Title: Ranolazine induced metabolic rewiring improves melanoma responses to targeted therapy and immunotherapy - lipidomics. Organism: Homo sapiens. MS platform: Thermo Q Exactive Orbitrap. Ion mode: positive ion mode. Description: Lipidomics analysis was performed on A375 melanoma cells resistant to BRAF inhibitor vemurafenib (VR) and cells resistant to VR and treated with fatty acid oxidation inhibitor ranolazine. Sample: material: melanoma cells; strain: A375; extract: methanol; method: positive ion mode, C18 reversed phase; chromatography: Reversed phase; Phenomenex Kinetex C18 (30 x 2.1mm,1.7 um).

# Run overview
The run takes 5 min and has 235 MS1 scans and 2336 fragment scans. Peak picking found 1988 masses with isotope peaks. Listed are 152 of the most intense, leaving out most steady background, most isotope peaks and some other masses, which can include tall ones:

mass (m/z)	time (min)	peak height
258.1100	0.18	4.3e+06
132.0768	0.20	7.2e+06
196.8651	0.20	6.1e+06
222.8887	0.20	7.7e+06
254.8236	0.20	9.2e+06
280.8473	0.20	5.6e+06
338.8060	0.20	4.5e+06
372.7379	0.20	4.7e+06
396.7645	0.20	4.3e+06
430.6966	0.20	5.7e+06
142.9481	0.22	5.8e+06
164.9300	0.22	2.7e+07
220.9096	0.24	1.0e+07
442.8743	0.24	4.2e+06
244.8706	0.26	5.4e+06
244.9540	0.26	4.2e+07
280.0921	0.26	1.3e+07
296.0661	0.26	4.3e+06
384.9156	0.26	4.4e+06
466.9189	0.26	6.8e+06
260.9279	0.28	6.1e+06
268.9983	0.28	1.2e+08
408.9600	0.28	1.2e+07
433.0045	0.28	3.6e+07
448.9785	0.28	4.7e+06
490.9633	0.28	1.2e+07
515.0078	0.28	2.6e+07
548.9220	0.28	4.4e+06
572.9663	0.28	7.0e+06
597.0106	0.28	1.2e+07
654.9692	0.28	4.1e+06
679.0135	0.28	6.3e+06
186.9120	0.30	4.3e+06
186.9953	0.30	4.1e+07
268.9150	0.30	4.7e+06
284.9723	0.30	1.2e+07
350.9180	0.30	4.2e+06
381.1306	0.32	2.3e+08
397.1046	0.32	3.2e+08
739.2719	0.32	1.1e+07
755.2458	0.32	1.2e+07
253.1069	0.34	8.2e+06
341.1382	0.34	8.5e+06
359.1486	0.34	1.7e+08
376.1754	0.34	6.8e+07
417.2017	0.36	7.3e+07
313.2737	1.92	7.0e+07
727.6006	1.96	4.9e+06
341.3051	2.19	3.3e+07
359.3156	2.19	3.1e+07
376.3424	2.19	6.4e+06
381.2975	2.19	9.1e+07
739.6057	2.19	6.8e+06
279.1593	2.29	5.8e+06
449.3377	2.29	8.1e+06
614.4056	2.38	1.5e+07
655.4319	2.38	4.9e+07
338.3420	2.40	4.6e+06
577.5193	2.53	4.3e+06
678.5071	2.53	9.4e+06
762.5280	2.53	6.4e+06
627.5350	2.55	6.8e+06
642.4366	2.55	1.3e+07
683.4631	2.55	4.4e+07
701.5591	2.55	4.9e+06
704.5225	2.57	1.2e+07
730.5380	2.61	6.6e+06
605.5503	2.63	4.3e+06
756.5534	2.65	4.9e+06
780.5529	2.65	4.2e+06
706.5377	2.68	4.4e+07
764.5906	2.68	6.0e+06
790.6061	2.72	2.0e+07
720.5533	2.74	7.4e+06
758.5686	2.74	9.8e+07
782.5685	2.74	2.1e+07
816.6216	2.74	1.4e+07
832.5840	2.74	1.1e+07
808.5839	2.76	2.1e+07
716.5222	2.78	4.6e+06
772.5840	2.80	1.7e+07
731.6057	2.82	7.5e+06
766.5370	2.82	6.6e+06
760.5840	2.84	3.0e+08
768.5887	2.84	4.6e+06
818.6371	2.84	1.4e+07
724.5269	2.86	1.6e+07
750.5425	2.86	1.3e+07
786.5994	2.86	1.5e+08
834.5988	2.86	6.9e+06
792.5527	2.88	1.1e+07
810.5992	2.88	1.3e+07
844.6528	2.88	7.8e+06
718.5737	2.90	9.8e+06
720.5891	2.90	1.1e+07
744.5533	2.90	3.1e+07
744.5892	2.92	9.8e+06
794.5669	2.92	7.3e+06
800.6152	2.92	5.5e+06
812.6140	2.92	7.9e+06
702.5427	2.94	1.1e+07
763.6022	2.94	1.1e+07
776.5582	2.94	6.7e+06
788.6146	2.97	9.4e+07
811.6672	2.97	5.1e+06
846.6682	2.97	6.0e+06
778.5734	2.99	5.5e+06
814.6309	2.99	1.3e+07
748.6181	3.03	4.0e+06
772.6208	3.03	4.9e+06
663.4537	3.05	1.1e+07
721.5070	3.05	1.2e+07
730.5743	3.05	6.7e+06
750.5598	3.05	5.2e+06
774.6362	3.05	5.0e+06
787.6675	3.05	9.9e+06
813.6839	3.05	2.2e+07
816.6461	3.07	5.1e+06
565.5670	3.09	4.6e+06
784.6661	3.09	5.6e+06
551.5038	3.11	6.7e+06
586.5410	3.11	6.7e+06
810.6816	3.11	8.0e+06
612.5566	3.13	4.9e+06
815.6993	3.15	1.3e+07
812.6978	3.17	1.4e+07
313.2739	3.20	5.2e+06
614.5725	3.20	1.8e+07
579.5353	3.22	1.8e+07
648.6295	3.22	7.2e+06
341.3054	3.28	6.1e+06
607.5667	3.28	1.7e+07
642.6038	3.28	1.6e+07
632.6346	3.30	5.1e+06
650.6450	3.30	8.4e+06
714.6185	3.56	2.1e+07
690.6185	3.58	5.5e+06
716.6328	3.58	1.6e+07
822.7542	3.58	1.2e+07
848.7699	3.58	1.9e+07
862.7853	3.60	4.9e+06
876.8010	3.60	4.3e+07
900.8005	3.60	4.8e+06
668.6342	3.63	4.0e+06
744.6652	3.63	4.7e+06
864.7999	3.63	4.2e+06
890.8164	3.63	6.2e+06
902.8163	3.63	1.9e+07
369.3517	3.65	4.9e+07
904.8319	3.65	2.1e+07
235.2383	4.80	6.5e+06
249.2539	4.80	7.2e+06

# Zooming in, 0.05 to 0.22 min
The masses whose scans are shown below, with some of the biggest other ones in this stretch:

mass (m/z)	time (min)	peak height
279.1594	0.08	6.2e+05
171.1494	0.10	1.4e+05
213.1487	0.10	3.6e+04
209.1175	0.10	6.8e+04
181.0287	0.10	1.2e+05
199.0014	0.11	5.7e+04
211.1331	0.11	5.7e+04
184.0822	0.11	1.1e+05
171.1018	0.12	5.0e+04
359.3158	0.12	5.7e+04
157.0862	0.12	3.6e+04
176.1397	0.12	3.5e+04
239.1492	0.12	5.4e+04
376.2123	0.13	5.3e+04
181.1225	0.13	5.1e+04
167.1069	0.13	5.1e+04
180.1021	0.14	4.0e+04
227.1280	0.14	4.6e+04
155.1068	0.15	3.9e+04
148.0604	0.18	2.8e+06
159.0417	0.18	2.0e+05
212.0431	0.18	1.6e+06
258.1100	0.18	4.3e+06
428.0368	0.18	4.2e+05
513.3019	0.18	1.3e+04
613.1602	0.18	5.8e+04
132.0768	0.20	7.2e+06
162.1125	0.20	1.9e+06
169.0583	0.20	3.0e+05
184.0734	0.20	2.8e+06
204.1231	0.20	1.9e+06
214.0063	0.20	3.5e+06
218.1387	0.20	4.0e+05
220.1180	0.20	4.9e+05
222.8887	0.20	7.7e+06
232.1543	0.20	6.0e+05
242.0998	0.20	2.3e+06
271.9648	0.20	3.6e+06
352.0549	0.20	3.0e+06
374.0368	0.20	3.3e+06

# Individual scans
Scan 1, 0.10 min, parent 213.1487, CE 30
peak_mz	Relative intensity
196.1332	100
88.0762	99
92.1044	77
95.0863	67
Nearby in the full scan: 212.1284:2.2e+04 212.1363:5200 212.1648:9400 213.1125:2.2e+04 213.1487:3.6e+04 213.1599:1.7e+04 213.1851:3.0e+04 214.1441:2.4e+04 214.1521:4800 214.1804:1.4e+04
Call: Ion formula probably C12H21O3+. This scan alone may not settle the call. Much of the strong signal is not assigned to this ion. The spectrum may be mixed.

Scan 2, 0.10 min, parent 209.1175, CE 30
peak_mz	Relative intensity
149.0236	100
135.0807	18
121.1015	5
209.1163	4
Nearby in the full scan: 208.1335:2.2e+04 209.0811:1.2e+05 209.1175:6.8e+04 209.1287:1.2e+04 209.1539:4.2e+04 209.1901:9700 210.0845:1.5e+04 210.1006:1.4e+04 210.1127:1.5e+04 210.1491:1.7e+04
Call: Ion formula C12H17O3+; adduct and structure open. May be an in-source fragment. Much of the strong signal is not assigned to this ion. The spectrum may be mixed.

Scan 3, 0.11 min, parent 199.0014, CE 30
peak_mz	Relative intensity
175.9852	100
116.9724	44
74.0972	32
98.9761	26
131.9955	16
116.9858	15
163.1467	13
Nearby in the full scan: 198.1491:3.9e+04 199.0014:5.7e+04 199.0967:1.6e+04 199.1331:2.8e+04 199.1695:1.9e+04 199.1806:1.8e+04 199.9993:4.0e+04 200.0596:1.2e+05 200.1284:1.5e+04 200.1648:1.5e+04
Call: Likely inorganic or metal-containing ion. The spectrum may be mixed.

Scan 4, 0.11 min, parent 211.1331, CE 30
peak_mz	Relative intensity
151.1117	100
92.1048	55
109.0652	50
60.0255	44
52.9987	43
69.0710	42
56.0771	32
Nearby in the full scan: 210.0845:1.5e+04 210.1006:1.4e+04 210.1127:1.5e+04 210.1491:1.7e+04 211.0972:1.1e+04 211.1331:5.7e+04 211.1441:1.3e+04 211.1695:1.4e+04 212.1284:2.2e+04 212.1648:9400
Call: Ion formula C12H19O3+; adduct and structure open.
Annotated peaks:
- 151.1117 C10H15O+ (C2H4O2 lost)
- 109.0652 C7H9O+
- 69.0710 C5H9+
Chance of each structure for C12H18O3 [M+H]+:
- Jasmonic acid, CCC=CCC1C(=O)CCC1CC(=O)O (0.35)
- something else (0.65)

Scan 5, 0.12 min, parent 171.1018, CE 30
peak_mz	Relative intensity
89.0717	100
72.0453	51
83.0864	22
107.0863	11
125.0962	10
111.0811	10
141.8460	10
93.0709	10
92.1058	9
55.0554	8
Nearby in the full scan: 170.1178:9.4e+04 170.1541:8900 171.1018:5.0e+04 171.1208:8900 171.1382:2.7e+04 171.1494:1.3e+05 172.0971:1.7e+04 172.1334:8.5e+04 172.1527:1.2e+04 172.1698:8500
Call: Ion formula C9H15O3+; adduct and structure open. The spectrum may be mixed.

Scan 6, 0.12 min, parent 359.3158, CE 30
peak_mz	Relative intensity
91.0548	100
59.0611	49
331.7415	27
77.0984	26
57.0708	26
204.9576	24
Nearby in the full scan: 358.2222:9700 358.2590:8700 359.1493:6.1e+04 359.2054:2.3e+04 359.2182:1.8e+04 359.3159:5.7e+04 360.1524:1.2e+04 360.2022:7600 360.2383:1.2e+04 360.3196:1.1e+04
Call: Ion formula probably C21H43O4+. This scan alone may not settle the call. Much of the strong signal is not assigned to this ion. The spectrum may be mixed.

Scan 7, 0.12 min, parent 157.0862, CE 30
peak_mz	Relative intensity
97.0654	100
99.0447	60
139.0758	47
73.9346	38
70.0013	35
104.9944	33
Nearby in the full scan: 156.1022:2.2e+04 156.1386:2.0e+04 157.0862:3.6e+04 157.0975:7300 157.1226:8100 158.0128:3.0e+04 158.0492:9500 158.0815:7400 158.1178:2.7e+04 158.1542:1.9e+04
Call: Ion formula C8H13O3+; adduct and structure open.
Annotated peaks:
- 139.0758 C8H11O2+ (H2O lost)
- 99.0447 C5H7O2+ (C3H6O lost)
- 97.0654 C6H9O+ (C2H4O2 lost)

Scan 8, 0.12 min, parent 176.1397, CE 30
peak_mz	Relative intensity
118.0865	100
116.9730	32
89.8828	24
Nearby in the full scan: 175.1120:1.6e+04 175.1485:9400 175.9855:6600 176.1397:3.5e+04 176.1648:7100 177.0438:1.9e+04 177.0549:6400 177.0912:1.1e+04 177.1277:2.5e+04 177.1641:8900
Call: Ion formula probably C7H18N3O2+. The spectrum may be mixed.
Annotated peaks:
- 118.0865 C5H12NO2+ (C2H6N2 lost)
Chance of each structure for C7H14N2O2 [M+NH4]+:
- 3-[Bis(2-hydroxyethyl)amino]propanenitrile, N#CCCN(CCO)CCO (0.14)
- something else (0.86)

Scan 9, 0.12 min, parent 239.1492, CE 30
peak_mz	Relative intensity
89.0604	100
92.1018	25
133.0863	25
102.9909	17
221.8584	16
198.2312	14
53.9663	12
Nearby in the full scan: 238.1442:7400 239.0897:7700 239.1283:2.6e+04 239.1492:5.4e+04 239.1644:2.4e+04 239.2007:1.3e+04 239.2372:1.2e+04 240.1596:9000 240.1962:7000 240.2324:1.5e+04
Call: [M+H]+ of C10H22O6, probably pentaethylene glycol, OCCOCCOCCOCCOCCO. The spectrum may be mixed.
Annotated peaks:
- 133.0863 C6H13O3+ (piece *CCOCCOCCO)
- 89.0604 C4H9O2+ (piece *CCOCCO)
Chance of each structure for C10H22O6 [M+H]+:
- pentaethylene glycol, OCCOCCOCCOCCOCCO (0.77)
- something else (0.23)

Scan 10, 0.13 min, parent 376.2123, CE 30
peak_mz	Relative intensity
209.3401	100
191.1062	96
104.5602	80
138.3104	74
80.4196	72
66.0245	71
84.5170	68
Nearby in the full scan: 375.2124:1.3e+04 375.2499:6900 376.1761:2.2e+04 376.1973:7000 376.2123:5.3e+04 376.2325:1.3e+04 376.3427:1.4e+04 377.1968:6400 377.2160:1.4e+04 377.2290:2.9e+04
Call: Ion formula C21H30NO5+; adduct and structure open. This scan alone may not settle the call. Much of the strong signal is not assigned to this ion. The spectrum may be mixed.

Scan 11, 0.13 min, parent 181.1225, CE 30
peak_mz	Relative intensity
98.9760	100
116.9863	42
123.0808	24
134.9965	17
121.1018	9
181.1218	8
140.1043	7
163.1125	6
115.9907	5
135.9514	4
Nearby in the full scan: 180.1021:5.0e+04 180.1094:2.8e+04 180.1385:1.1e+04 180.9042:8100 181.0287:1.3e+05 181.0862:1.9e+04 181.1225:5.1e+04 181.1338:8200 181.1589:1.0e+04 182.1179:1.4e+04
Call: Ion formula C11H17O2+; adduct and structure open. Another ion of the same compound would help confirm this. Much of the strong signal is not assigned to this ion. The spectrum may be mixed.

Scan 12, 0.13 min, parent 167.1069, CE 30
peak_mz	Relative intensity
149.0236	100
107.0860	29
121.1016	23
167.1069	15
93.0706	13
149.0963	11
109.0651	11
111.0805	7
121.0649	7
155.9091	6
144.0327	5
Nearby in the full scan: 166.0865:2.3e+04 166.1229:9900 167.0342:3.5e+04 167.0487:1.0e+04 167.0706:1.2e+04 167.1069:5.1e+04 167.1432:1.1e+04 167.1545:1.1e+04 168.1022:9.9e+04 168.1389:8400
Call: Ion formula C10H15O2+; adduct and structure open. The spectrum may be mixed.

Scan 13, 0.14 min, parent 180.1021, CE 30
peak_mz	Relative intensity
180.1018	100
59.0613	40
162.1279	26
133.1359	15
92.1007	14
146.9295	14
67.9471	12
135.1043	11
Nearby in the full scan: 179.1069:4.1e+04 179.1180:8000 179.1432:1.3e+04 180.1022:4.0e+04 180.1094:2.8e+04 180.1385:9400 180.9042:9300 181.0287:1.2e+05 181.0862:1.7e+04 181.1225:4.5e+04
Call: Ion formula probably C10H14NO2+. The spectrum may be mixed.

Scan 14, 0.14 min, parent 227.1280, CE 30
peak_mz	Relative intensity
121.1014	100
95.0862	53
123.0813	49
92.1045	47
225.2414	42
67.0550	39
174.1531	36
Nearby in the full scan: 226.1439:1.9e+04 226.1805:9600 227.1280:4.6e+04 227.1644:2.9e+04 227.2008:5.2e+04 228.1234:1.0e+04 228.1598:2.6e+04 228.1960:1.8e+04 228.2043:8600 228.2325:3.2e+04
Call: Ion formula probably C12H19O4+. The spectrum may be mixed.
Annotated peaks:
- 123.0813 C8H11O+
- 121.1014 C9H13+
- 95.0862 C7H11+
- 67.0550 C5H7+

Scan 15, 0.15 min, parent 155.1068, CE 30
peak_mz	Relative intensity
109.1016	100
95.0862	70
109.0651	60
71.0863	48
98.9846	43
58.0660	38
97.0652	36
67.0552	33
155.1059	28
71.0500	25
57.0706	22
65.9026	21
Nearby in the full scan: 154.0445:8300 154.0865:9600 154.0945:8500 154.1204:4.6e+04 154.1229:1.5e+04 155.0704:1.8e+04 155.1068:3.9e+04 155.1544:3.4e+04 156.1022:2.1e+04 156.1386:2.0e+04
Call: Likely formula C9H14O2 ([M+H]+, ion C9H15O2+). The spectrum may be mixed.
Annotated peaks:
- 155.1059 precursor
- 109.1016 C8H13+ (CH2O2 lost)
- 109.0651 C7H9O+ (C2H6O lost)
- 97.0652 C6H9O+ (C3H6O lost)
- 95.0862 C7H11+ (C2H4O2 lost)
- 71.0863 C5H11+ (C4H4O2 lost)
- 71.0500 C4H7O+ (C5H8O lost)
- 67.0552 C5H7+ (C4H8O2 lost)
- 57.0706 C4H9+ (C5H6O2 lost)
Chance of each structure for C9H14O2 [M+H]+:
- but-2-enyl 3-methylbut-2-enoate, CC=CCOC(=O)C=C(C)C (0.24)
- prop-2-ynyl 3-methylpentanoate, C#CCOC(=O)CC(C)CC (0.05)
- something else (0.71)

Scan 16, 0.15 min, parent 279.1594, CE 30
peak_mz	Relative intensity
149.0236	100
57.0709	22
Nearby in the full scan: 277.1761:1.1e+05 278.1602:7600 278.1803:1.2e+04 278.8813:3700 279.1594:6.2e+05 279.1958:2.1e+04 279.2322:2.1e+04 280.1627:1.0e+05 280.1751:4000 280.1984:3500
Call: Tentatively Dibutyl phthalate, CCCCOC(=O)c1ccccc1C(=O)OCCCC or a related isomer (C16H22O4, [M+H]+). Class: Benzene and substituted derivatives.
Annotated peaks:
- 149.0236 C8H5O3+
- 57.0709 C4H9+

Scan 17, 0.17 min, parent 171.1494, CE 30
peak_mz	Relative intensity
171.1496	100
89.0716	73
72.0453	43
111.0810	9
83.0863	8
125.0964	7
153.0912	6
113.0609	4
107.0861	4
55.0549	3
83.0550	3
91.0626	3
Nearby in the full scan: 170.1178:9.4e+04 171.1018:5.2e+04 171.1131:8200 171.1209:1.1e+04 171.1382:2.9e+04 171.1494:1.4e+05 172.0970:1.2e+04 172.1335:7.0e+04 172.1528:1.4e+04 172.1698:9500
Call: Tentatively 3-Cyclohexyl-1,1-dimethylurea, CN(C)C(=O)NC1CCCCC1 (C9H18N2O, [M+H]+).
Annotated peaks:
- 171.1496 precursor
- 125.0964 C8H13O+ (CH6N2 lost)
- 111.0810 C7H11O+ (C2H8N2 lost)
- 107.0861 C8H11+
- 89.0716 C3H9N2O+ (C6H10 lost)
- 83.0863 C6H11+ (C3H8N2O lost)
- 72.0453 C3H6NO+ (C6H13N lost)
- 55.0549 C4H7+
Chance of each structure for C9H18N2O [M+H]+:
- 3-Cyclohexyl-1,1-dimethylurea, CN(C)C(=O)NC1CCCCC1 (0.64)
- something else (0.36)

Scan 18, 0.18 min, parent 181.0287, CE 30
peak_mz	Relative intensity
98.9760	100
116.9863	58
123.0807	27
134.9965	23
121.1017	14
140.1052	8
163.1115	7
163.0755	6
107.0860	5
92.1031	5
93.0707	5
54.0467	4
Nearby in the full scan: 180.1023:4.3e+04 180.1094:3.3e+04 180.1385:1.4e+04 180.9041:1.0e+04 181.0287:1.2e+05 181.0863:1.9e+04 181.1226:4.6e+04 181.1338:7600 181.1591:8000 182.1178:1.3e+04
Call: Probably not a sample metabolite as such: calcium adduct ion, CaC6H9N2O2+.

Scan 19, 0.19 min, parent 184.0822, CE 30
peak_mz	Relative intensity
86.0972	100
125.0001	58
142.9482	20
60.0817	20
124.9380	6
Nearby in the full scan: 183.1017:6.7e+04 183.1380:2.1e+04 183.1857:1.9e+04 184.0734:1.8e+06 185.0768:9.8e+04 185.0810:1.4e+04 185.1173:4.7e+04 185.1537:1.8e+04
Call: No confident formula. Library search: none. The spectrum may be mixed.

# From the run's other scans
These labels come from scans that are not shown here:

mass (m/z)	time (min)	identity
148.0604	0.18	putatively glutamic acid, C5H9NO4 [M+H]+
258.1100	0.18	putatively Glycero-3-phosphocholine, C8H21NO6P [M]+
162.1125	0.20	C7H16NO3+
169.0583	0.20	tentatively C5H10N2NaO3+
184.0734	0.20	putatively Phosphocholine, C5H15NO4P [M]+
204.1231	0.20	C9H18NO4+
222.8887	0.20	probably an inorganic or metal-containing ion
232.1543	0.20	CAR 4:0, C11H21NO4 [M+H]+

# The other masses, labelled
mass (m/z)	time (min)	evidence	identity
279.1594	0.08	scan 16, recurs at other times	tentatively Dibutyl phthalate or an isomer, C16H22O4 [M+H]+, usually a lab contaminant (perhaps background, or a peak's tail)
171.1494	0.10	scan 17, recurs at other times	tentatively 3-Cyclohexyl-1,1-dimethylurea, C9H18N2O [M+H]+ (perhaps background, or a peak's tail)
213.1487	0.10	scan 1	tentatively C12H21O3+ (the spectrum may be mixed)
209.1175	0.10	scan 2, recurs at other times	probably C12H17O3+ (the spectrum may be mixed) (perhaps background, or a peak's tail)
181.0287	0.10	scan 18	probably a calcium adduct ion
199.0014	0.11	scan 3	probably an inorganic or metal-containing ion
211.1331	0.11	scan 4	C12H19O3+
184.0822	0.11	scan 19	unknown
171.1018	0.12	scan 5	probably C9H15O3+ (the spectrum may be mixed)
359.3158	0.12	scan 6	tentatively C21H43O4+ (the spectrum may be mixed)
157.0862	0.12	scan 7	C8H13O3+
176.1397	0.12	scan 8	tentatively C7H18N3O2+ (the spectrum may be mixed)
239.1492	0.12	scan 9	likely pentaethylene glycol, C10H22O6 [M+H]+ (the spectrum may be mixed), usually a lab contaminant
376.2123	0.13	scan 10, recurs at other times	probably C21H30NO5+ (the spectrum may be mixed) (perhaps background, or a peak's tail)
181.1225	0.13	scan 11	probably C11H17O2+ (the spectrum may be mixed)
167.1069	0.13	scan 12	probably C10H15O2+ (the spectrum may be mixed)
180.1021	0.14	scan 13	tentatively C10H14NO2+ (the spectrum may be mixed)
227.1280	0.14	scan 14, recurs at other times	tentatively C12H19O4+ (the spectrum may be mixed) (perhaps background, or a peak's tail)
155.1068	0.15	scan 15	probably C9H14O2 [M+H]+ (the spectrum may be mixed)
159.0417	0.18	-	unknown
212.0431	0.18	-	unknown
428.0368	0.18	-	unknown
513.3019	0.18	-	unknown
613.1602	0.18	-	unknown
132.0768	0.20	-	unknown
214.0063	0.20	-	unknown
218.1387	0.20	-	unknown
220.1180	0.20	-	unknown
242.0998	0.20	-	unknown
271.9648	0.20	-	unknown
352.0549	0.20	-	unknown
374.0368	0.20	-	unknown